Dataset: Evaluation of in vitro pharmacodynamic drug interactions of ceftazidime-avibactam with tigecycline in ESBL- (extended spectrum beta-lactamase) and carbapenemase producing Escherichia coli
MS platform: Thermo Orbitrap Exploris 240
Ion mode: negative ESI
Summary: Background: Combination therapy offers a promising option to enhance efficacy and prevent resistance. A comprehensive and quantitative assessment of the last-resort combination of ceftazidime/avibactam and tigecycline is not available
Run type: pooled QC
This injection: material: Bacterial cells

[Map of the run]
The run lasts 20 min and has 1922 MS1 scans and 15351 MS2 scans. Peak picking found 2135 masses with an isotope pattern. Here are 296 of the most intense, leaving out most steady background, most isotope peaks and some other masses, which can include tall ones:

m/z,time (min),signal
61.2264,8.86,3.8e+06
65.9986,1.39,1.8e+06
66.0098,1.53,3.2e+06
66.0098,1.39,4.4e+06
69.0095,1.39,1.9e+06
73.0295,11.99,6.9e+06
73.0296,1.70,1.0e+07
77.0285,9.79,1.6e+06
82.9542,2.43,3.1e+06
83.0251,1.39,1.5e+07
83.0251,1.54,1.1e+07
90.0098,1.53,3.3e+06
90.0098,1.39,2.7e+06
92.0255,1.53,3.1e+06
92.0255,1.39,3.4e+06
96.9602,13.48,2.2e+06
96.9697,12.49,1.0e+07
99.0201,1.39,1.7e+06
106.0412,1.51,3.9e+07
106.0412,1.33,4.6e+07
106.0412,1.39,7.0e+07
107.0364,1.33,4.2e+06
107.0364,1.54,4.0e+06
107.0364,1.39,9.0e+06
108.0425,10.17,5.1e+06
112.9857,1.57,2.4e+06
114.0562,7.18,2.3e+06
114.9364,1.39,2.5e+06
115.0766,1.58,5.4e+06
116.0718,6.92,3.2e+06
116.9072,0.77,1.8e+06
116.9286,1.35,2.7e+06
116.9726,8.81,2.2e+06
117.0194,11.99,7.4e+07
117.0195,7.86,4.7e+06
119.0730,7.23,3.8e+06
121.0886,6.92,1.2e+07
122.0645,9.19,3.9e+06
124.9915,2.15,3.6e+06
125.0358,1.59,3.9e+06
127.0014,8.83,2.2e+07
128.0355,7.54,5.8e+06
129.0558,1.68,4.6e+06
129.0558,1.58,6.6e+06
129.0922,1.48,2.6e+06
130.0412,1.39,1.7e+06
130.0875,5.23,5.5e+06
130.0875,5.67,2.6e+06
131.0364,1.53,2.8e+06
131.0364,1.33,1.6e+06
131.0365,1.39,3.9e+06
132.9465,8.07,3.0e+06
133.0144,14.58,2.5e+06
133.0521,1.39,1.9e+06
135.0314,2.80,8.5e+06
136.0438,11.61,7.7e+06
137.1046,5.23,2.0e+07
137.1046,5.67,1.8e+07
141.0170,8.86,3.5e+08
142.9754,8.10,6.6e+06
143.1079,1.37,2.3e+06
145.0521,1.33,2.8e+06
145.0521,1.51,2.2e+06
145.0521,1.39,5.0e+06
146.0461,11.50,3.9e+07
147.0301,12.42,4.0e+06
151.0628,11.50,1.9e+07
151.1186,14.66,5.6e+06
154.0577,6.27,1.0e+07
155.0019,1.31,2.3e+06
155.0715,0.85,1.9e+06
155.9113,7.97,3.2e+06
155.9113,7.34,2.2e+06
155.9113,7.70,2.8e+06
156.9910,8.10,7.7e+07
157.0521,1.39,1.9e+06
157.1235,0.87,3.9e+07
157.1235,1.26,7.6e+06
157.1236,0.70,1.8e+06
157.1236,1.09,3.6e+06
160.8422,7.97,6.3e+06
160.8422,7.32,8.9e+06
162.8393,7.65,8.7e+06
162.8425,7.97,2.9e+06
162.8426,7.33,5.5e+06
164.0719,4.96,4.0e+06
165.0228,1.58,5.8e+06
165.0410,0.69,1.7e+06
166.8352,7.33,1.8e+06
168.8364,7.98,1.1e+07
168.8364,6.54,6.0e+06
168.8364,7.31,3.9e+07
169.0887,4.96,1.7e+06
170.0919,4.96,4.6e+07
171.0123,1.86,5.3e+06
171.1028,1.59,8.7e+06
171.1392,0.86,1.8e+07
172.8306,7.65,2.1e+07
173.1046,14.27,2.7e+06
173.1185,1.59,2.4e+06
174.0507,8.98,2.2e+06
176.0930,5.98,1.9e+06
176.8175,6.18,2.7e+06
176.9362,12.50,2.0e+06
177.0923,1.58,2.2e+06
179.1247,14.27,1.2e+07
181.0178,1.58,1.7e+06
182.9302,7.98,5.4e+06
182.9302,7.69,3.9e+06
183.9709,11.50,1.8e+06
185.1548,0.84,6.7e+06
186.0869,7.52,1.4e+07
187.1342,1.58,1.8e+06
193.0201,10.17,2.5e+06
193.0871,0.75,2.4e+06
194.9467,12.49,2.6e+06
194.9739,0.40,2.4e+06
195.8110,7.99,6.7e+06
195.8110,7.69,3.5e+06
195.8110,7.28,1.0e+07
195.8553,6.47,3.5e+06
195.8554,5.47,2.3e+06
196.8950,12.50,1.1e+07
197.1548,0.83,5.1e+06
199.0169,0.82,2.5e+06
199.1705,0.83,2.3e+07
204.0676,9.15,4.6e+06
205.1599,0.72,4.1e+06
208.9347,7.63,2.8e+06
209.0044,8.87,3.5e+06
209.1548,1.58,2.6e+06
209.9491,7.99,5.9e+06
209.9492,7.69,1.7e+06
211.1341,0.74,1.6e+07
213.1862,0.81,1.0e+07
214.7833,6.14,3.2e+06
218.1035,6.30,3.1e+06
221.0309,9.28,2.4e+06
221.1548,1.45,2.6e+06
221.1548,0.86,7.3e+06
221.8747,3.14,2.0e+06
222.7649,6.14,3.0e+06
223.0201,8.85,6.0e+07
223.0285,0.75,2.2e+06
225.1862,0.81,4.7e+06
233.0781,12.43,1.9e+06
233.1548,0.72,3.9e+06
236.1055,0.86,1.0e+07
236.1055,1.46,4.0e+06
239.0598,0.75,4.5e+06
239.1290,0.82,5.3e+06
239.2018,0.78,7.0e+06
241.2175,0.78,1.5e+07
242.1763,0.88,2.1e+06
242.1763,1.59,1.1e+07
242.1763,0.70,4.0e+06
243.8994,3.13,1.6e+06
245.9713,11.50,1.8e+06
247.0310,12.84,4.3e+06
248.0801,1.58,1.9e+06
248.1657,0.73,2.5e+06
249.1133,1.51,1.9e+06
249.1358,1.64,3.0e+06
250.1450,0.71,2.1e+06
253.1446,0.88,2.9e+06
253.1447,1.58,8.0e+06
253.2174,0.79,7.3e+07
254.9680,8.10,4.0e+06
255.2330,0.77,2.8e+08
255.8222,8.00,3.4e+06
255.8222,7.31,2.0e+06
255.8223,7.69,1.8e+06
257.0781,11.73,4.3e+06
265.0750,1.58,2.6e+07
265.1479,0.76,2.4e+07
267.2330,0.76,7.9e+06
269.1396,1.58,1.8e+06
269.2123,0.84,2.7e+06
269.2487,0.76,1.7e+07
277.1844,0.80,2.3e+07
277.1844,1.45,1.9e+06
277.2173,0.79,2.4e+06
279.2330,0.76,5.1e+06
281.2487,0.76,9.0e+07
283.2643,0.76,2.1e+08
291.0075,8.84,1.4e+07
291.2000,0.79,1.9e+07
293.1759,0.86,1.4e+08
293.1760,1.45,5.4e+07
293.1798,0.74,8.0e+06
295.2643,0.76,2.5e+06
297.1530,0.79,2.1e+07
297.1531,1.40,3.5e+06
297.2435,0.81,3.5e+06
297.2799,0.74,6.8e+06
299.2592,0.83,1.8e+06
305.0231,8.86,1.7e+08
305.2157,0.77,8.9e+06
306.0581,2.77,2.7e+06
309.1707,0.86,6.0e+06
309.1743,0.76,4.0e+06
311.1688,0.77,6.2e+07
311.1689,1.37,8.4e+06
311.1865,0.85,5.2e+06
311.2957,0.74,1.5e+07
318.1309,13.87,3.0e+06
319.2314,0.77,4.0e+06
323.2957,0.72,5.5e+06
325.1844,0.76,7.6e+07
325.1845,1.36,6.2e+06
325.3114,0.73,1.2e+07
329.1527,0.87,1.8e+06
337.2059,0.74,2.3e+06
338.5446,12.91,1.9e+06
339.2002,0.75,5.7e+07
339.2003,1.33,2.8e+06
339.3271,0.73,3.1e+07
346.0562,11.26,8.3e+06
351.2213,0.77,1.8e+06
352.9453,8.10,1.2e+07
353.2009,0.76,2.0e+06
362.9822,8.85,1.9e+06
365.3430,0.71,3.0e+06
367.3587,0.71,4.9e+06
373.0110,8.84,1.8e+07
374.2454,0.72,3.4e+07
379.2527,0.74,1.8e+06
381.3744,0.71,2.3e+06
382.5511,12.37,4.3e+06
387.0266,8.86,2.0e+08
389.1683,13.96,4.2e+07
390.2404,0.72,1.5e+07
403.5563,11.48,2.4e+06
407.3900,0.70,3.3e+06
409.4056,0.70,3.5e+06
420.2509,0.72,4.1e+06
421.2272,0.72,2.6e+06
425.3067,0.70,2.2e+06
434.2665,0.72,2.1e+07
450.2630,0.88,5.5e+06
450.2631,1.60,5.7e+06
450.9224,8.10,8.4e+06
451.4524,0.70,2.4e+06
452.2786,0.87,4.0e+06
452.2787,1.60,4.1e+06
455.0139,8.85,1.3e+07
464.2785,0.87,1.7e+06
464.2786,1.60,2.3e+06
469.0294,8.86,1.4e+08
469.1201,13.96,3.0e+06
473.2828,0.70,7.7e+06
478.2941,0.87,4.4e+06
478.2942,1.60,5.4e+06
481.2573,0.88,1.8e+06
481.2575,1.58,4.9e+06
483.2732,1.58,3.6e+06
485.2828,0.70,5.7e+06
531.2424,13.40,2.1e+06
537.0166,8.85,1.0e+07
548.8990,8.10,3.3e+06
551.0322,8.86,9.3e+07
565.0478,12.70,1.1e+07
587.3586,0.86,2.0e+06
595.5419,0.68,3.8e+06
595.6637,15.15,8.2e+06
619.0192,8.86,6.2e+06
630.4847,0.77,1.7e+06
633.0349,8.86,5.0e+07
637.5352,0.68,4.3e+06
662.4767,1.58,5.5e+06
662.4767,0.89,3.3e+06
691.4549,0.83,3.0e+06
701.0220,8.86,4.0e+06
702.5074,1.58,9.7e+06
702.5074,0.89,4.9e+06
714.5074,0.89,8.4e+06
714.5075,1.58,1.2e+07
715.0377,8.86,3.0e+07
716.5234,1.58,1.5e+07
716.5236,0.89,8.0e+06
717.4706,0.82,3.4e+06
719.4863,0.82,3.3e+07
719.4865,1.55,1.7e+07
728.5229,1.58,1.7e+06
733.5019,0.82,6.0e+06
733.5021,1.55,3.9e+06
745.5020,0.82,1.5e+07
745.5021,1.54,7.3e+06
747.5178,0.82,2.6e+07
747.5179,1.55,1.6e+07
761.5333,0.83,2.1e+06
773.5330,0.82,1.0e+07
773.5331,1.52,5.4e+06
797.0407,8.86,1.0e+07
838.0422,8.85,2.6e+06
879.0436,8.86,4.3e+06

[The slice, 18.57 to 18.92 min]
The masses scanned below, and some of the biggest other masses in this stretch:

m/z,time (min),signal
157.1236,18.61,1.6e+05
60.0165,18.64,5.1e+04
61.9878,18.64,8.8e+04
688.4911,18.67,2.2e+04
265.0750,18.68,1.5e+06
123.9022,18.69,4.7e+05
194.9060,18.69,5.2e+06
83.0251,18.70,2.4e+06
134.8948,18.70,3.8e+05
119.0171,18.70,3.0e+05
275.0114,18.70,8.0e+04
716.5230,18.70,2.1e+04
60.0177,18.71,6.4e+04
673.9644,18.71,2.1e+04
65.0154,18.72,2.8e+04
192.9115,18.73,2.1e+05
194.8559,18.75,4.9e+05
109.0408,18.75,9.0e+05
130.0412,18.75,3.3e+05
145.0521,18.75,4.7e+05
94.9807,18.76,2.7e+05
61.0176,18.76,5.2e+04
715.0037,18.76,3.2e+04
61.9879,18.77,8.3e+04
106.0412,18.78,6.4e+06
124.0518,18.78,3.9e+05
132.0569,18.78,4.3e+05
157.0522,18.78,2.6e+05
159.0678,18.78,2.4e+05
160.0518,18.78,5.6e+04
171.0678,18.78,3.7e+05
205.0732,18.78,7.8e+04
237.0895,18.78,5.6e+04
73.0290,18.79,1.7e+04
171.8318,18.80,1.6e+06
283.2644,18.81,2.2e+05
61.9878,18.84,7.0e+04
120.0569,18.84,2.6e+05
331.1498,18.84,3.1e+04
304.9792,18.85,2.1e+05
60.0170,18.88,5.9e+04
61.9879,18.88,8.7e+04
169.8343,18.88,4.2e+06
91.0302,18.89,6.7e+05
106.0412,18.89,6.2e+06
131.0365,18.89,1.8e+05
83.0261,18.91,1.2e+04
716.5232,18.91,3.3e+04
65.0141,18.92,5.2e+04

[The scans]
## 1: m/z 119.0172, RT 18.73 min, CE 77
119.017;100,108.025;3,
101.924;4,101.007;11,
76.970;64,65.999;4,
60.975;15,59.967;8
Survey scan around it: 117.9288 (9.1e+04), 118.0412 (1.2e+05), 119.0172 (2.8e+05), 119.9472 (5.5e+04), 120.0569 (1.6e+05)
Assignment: Ion formula probably C4H7O2S-. Class: Sulfonyls.
Peak formulas, by exact mass: m/z 60.975 CHOS- (C3H6O lost); m/z 76.970 CHO2S- (C3H6 lost); m/z 101.007 C4H5OS- (H2O lost); m/z 119.017 C4H7O2S- precursor

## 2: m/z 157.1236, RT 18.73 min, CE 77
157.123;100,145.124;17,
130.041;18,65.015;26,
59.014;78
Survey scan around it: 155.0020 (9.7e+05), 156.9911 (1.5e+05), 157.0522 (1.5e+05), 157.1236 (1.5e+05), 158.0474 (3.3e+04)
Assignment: Likely formula C9H18O2 ([M-H]-, ion C9H17O2-).
Peak formulas, by exact mass: m/z 59.014 C2H3O2- (C7H14 lost); m/z 157.123 C9H17O2- precursor

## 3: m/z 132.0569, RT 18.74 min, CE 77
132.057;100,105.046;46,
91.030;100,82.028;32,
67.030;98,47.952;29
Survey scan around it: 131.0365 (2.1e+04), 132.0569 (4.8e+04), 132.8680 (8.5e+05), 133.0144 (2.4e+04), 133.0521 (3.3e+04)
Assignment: Likely formula C7H7N3 ([M-H]-, ion C7H6N3-).
Peak formulas, by exact mass: m/z 67.030 C3H3N2- (C4H3N lost); m/z 91.030 C5H3N2- (C2H3N lost); m/z 105.046 C6H5N2- (HCN lost); m/z 132.057 C7H6N3- precursor
Possible structures for C7H7N3 [M-H]- (probability): 4-(1H-pyrazol-5-yl)but-3-enenitrile, N#CCC=Cc1ccn[nH]1: 0.14; 4-(1H-imidazol-5-yl)but-3-enenitrile, N#CCC=Cc1cnc[nH]1: 0.07; 4-(1H-imidazol-2-yl)but-3-enenitrile, N#CCC=Cc1ncc[nH]1: 0.06; none of these: 0.73

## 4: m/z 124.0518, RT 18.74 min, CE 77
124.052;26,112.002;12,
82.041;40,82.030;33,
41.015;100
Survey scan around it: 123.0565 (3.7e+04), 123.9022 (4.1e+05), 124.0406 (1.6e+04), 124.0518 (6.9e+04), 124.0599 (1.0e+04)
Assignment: The ion is C5H6N3O-.
Peak formulas, by exact mass: m/z 82.030 C4H4NO- (CH2N2 lost); m/z 82.041 C3H4N3- (C2H2O lost); m/z 124.052 C5H6N3O- precursor

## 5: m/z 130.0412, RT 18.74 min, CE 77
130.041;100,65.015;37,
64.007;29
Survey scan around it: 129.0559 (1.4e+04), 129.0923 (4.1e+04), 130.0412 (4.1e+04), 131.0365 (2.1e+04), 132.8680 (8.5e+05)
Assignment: Likely formula C7H5N3 ([M-H]-, ion C7H4N3-). Class: Organonitrogen compounds.
Peak formulas, by exact mass: m/z 64.007 C3N2-•; m/z 65.015 C3HN2- (C4H3N lost); m/z 130.041 C7H4N3- precursor
Possible structures for C7H5N3 [M-H]- (probability): 2-methylprop-1-ene-1,1,3-tricarbonitrile, CC(CC#N)=C(C#N)C#N: 0.40; 2-(1,3-dihydropyrrol-2-ylidene)propanedinitrile, N#CC(C#N)=C1CC=CN1: 0.08; but-2-ene-1,1,4-tricarbonitrile, N#CCC=CC(C#N)C#N: 0.05; none of these: 0.47

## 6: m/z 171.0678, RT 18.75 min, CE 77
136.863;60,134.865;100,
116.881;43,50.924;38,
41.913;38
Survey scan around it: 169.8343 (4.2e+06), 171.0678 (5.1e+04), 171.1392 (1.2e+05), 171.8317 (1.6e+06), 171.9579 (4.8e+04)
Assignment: The ion is C9H7N4-. This scan alone may not settle the call. Much of the strong signal is not assigned to this ion. The spectrum may be mixed.

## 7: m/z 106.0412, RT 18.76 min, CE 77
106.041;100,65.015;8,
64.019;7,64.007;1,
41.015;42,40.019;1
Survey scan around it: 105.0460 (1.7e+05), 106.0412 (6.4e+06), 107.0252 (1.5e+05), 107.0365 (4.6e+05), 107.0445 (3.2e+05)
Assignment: The ion is C5H4N3-.
Peak formulas, by exact mass: m/z 64.019 C4H2N- (CH2N2 lost); m/z 65.015 C3HN2- (C2H3N lost); m/z 106.041 C5H4N3- precursor

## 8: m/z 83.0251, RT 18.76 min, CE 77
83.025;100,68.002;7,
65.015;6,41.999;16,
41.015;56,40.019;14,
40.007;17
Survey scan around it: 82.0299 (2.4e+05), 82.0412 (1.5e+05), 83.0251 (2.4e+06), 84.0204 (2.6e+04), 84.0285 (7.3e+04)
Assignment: The ion is C3H3N2O-.
Peak formulas, by exact mass: m/z 40.019 C2H2N- (HNCO lost); m/z 41.999 CNO- (C2H3N lost); m/z 65.015 C3HN2- (H2O lost); m/z 68.002 C2N2O-•; m/z 83.025 C3H3N2O- precursor

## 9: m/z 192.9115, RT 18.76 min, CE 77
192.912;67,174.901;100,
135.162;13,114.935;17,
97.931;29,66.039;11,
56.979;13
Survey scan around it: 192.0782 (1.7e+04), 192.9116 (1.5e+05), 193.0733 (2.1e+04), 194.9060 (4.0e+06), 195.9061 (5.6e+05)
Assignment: Reads as inorganic or metal-containing ion. This scan alone may not settle the call.

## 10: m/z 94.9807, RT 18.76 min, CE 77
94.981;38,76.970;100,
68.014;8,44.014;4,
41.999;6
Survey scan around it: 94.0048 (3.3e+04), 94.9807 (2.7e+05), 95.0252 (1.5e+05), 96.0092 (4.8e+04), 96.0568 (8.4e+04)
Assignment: The ion is CH3O3S-. This scan alone may not settle the call.
Peak formulas, by exact mass: m/z 76.970 CHO2S- (H2O lost); m/z 94.981 CH3O3S- precursor
Possible structures for CH4O3S [M-H]- (probability): Methanesulfonic acid, CS(=O)(=O)O: 0.26; C=S(=O)(O)O: 0.05; hydroxymethanesulfinic acid, O=S(O)CO: 0.03; none of these: 0.66

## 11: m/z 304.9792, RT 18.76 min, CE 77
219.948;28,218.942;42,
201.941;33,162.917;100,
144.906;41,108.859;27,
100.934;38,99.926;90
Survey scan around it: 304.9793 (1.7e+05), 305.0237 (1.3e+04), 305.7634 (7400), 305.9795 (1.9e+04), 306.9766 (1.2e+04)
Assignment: Reads as inorganic or metal-containing ion.

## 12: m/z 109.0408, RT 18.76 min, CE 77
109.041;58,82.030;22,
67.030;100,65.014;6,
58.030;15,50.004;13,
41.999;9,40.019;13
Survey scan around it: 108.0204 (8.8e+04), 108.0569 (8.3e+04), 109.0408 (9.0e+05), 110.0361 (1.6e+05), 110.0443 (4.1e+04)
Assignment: Likely formula C5H6N2O ([M-H]-, ion C5H5N2O-).
Peak formulas, by exact mass: m/z 40.019 C2H2N- (C3H3NO lost); m/z 41.999 CNO- (C4H5N lost); m/z 50.004 C3N- (C2H5NO lost); m/z 65.014 C3HN2- (C2H4O lost); m/z 67.030 C3H3N2- (C2H2O lost); m/z 82.030 C4H4NO- (HCN lost); m/z 109.041 C5H5N2O- precursor
Possible structures for C5H6N2O [M-H]- (probability): N-[(Z)-2-cyanoethenyl]acetamide, CC(=O)NC=CC#N: 0.30; N-(1-cyanoethenyl)acetamide, C=C(C#N)NC(C)=O: 0.08; none of these: 0.62

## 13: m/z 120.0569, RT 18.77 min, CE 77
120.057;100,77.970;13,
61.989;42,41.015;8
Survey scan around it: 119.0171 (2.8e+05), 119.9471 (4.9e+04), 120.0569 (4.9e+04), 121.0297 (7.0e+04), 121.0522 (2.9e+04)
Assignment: The ion is C6H6N3-. This scan alone may not settle the call. The spectrum may be mixed.

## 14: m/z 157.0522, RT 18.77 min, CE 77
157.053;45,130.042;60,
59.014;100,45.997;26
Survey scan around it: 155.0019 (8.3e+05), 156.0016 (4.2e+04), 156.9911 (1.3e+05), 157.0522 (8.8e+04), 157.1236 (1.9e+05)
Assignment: The ion is C8H5N4-. This scan alone may not settle the call. The spectrum may be mixed.

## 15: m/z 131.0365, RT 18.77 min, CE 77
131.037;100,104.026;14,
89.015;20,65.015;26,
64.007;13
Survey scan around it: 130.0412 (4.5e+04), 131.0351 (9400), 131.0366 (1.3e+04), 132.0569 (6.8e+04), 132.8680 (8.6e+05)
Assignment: The ion is C6H3N4-. Class: Organonitrogen compounds.
Peak formulas, by exact mass: m/z 64.007 C3N2-•; m/z 65.015 C3HN2- (C3H2N2 lost); m/z 131.037 C6H3N4- precursor

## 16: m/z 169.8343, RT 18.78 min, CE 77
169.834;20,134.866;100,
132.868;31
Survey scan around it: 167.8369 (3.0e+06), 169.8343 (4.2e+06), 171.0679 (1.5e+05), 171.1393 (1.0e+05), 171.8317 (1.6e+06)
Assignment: Reads as inorganic or metal-containing ion. This scan alone may not settle the call.

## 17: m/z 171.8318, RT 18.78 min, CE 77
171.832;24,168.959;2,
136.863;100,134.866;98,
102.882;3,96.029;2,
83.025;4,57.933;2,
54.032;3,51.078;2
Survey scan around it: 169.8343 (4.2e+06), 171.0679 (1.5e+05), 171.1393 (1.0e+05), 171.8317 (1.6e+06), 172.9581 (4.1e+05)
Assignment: Reads as inorganic or metal-containing ion. This scan alone may not settle the call.

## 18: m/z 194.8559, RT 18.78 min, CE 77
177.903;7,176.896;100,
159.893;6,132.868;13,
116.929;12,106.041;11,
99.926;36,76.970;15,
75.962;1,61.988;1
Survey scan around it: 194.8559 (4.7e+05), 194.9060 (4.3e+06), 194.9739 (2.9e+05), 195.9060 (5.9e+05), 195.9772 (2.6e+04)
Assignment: Reads as inorganic or metal-containing ion. The spectrum may be mixed.

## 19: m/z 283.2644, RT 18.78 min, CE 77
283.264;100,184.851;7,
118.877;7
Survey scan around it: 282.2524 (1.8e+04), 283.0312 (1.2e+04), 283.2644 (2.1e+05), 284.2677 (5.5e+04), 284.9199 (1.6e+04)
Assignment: Ion formula probably C18H35O2-. This scan alone may not settle the call.

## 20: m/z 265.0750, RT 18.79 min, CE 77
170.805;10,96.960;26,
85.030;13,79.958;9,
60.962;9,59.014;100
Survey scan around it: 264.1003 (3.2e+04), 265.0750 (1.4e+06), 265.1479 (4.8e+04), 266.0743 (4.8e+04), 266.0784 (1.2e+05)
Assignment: The ion is C10H17O6S-. This scan alone may not settle the call.
Peak formulas, by exact mass: m/z 59.014 C2H3O2-; m/z 85.030 C4H5O2-; m/z 96.960 HO4S-

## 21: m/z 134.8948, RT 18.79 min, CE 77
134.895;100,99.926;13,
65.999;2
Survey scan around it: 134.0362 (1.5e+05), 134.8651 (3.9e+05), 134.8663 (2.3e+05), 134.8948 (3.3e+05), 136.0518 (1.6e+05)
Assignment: Reads as inorganic or metal-containing ion. This scan alone may not settle the call. The spectrum may be mixed.

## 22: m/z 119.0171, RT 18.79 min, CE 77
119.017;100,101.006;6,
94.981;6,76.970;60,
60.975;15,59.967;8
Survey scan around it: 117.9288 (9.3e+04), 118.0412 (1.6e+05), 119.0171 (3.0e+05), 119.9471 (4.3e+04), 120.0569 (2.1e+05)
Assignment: Ion formula probably C4H7O2S-. Class: Sulfonyls.
Peak formulas, by exact mass: m/z 60.975 CHOS- (C3H6O lost); m/z 76.970 CHO2S- (C3H6 lost); m/z 101.006 C4H5OS- (H2O lost); m/z 119.017 C4H7O2S- precursor

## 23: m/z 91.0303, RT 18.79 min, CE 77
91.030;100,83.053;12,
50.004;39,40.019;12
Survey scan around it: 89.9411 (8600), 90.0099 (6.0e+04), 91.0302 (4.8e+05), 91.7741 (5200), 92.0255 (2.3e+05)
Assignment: The ion is C5H3N2-.
Peak formulas, by exact mass: m/z 50.004 C3N- (C2H3N lost); m/z 91.030 C5H3N2- precursor

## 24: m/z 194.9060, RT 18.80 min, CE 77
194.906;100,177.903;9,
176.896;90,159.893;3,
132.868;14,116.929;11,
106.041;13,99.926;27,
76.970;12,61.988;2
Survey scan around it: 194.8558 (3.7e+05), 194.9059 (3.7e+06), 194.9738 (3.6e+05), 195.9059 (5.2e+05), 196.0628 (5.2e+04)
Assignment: Reads as inorganic or metal-containing ion.

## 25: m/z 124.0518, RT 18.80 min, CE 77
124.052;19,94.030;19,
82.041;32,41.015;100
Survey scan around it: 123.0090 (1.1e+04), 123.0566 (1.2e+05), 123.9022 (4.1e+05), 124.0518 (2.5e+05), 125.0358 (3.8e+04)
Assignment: Likely formula C5H7N3O ([M-H]-, ion C5H6N3O-).
Peak formulas, by exact mass: m/z 82.041 C3H4N3- (C2H2O lost); m/z 124.052 C5H6N3O- precursor

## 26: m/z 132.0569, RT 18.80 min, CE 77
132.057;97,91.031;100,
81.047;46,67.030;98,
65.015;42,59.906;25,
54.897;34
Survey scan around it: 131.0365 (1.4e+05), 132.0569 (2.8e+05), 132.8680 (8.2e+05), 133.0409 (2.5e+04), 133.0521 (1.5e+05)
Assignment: Likely formula C7H7N3 ([M-H]-, ion C7H6N3-).
Peak formulas, by exact mass: m/z 65.015 C3HN2- (C4H5N lost); m/z 67.030 C3H3N2- (C4H3N lost); m/z 91.031 C5H3N2- (C2H3N lost); m/z 132.057 C7H6N3- precursor

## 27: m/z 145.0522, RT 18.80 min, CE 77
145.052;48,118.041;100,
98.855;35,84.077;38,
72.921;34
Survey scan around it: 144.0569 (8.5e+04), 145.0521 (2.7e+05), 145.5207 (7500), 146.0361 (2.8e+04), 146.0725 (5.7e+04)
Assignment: Likely formula C7H6N4 ([M-H]-, ion C7H5N4-).

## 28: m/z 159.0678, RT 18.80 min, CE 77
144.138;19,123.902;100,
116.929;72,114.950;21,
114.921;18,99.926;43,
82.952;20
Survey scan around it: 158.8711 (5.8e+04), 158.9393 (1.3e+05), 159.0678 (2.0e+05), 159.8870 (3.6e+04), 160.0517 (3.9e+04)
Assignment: Reads as inorganic or metal-containing ion. The spectrum may be mixed.

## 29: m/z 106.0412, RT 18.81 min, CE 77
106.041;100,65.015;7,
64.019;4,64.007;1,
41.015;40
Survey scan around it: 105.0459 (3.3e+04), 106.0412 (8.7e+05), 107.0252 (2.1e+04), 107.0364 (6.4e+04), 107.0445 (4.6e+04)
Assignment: Likely formula C5H5N3 ([M-H]-, ion C5H4N3-).
Peak formulas, by exact mass: m/z 64.019 C4H2N- (CH2N2 lost); m/z 65.015 C3HN2- (C2H3N lost); m/z 106.041 C5H4N3- precursor
Possible structures for C5H5N3 [M-H]- (probability): 5-ethynyl-1H-imidazol-2-amine, C#Cc1cnc(N)[nH]1: 0.10; CC(CC#N)=NC#N (in silico): 0.04; none of these: 0.86

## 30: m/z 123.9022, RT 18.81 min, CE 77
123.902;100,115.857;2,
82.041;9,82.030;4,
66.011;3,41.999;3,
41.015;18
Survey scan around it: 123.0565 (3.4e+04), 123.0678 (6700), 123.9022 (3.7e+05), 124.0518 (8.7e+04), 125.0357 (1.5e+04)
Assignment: Unknown.

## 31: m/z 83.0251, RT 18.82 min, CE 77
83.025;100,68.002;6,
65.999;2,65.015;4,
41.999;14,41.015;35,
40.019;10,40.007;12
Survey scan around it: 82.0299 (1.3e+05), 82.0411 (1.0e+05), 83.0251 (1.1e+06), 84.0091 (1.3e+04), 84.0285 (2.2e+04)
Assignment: The ion is C3H3N2O-.
Peak formulas, by exact mass: m/z 40.019 C2H2N- (HNCO lost); m/z 41.999 CNO- (C2H3N lost); m/z 65.015 C3HN2- (H2O lost); m/z 65.999 C3NO- (NH3 lost); m/z 68.002 C2N2O-•; m/z 83.025 C3H3N2O- precursor

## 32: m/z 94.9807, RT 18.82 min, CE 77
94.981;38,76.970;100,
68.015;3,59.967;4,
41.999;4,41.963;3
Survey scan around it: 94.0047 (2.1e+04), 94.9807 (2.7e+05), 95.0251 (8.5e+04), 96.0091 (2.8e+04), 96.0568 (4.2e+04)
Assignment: The ion is CH3O3S-. This scan alone may not settle the call.
Peak formulas, by exact mass: m/z 76.970 CHO2S- (H2O lost); m/z 94.981 CH3O3S- precursor
Possible structures for CH4O3S [M-H]- (probability): Methanesulfonic acid, CS(=O)(=O)O: 0.26; C=S(=O)(O)O: 0.05; hydroxymethanesulfinic acid, O=S(O)CO: 0.03; none of these: 0.66

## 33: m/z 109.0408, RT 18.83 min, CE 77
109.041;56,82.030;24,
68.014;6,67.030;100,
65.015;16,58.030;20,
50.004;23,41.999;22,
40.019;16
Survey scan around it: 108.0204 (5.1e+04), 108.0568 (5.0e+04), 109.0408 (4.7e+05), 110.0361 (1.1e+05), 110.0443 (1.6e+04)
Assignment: The ion is C5H5N2O-.
Peak formulas, by exact mass: m/z 40.019 C2H2N- (C3H3NO lost); m/z 41.999 CNO- (C4H5N lost); m/z 50.004 C3N- (C2H5NO lost); m/z 65.015 C3HN2- (C2H4O lost); m/z 67.030 C3H3N2- (C2H2O lost); m/z 68.014 C3H2NO- (C2H3N lost); m/z 82.030 C4H4NO- (HCN lost); m/z 109.041 C5H5N2O- precursor

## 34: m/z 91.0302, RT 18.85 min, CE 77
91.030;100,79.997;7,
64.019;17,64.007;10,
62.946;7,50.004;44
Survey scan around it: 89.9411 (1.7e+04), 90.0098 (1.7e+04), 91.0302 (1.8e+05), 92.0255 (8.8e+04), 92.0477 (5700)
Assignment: The ion is C5H3N2-.
Peak formulas, by exact mass: m/z 50.004 C3N- (C2H3N lost); m/z 64.007 C3N2-•; m/z 64.019 C4H2N- (HCN lost); m/z 91.030 C5H3N2- precursor

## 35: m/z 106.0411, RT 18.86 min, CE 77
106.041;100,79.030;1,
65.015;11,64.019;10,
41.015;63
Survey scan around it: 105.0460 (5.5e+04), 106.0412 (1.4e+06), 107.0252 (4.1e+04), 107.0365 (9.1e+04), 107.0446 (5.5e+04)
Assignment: Likely formula C5H5N3 ([M-H]-, ion C5H4N3-).
Peak formulas, by exact mass: m/z 64.019 C4H2N- (CH2N2 lost); m/z 65.015 C3HN2- (C2H3N lost); m/z 106.041 C5H4N3- precursor
Possible structures for C5H5N3 [M-H]- (probability): 5-ethynyl-1H-imidazol-2-amine, C#Cc1cnc(N)[nH]1: 0.10; CC(CC#N)=NC#N (in silico): 0.04; none of these: 0.86

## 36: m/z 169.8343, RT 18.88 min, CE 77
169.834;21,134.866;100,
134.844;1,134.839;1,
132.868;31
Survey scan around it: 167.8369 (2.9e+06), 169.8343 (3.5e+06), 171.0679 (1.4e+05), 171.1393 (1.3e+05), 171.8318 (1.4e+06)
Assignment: Reads as inorganic or metal-containing ion. This scan alone may not settle the call.

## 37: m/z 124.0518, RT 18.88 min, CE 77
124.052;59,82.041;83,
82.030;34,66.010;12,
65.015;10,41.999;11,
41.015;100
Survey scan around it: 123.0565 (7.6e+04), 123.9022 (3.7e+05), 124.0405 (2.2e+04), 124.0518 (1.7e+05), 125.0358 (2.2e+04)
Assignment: The ion is C5H6N3O-.
Peak formulas, by exact mass: m/z 41.999 CNO- (C4H6N2 lost); m/z 65.015 C3HN2- (C2H5NO lost); m/z 82.030 C4H4NO- (CH2N2 lost); m/z 82.041 C3H4N3- (C2H2O lost); m/z 124.052 C5H6N3O- precursor

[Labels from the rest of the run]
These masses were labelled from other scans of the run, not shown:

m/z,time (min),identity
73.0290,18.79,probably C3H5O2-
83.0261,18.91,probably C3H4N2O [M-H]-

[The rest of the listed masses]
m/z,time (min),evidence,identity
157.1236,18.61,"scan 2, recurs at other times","probably C9H18O2 [M-H]- (perhaps background, or a peak's tail)"
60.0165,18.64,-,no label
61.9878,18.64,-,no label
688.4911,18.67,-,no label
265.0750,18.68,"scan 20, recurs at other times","probably C10H17O6S- (perhaps background, or a peak's tail)"
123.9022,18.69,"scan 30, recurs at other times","no label (perhaps background, or a peak's tail)"
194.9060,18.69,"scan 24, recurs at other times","probably an inorganic or metal-containing ion (perhaps background, or a peak's tail)"
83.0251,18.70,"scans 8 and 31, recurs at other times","C3H3N2O- (perhaps background, or a peak's tail)"
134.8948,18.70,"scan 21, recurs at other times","probably an inorganic or metal-containing ion (perhaps background, or a peak's tail)"
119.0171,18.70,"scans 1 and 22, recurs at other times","tentatively C4H7O2S- (perhaps background, or a peak's tail)"
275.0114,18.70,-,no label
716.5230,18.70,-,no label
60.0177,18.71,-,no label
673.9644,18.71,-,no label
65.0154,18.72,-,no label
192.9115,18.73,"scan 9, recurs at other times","probably an inorganic or metal-containing ion (perhaps background, or a peak's tail)"
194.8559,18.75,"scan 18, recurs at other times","probably an inorganic or metal-containing ion (perhaps background, or a peak's tail)"
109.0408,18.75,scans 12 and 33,probably C5H6N2O [M-H]-
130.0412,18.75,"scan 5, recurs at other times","probably C7H5N3 [M-H]- (perhaps background, or a peak's tail)"
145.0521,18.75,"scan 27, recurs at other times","probably C7H6N4 [M-H]- (perhaps background, or a peak's tail)"
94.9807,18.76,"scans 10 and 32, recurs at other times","probably CH3O3S- (perhaps background, or a peak's tail)"
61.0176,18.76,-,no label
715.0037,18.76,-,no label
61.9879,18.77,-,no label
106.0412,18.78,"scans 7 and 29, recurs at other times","probably C5H5N3 [M-H]- (perhaps background, or a peak's tail)"
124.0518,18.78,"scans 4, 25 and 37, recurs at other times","probably C5H7N3O [M-H]- (perhaps background, or a peak's tail)"
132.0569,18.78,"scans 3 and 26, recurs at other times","probably C7H7N3 [M-H]- (perhaps background, or a peak's tail)"
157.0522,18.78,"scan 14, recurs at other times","probably C8H5N4- (the spectrum may be mixed) (perhaps background, or a peak's tail)"
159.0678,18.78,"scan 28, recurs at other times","probably an inorganic or metal-containing ion (perhaps background, or a peak's tail)"
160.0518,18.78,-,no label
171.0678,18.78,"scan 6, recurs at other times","probably C9H7N4- (the spectrum may be mixed) (perhaps background, or a peak's tail)"
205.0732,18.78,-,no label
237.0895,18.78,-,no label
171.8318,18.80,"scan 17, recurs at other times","probably an inorganic or metal-containing ion (perhaps background, or a peak's tail)"
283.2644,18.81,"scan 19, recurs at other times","tentatively C18H35O2- (perhaps background, or a peak's tail)"
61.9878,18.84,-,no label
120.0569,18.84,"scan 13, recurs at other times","probably C6H6N3- (the spectrum may be mixed) (perhaps background, or a peak's tail)"
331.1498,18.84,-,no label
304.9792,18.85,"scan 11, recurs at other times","probably an inorganic or metal-containing ion (perhaps background, or a peak's tail)"
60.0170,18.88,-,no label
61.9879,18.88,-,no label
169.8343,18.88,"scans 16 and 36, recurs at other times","probably an inorganic or metal-containing ion (perhaps background, or a peak's tail)"
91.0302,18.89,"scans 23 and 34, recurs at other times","C5H3N2- (perhaps background, or a peak's tail)"
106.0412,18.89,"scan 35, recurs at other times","probably C5H5N3 [M-H]- (perhaps background, or a peak's tail)"
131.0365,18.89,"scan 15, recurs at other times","C6H3N4- (perhaps background, or a peak's tail)"
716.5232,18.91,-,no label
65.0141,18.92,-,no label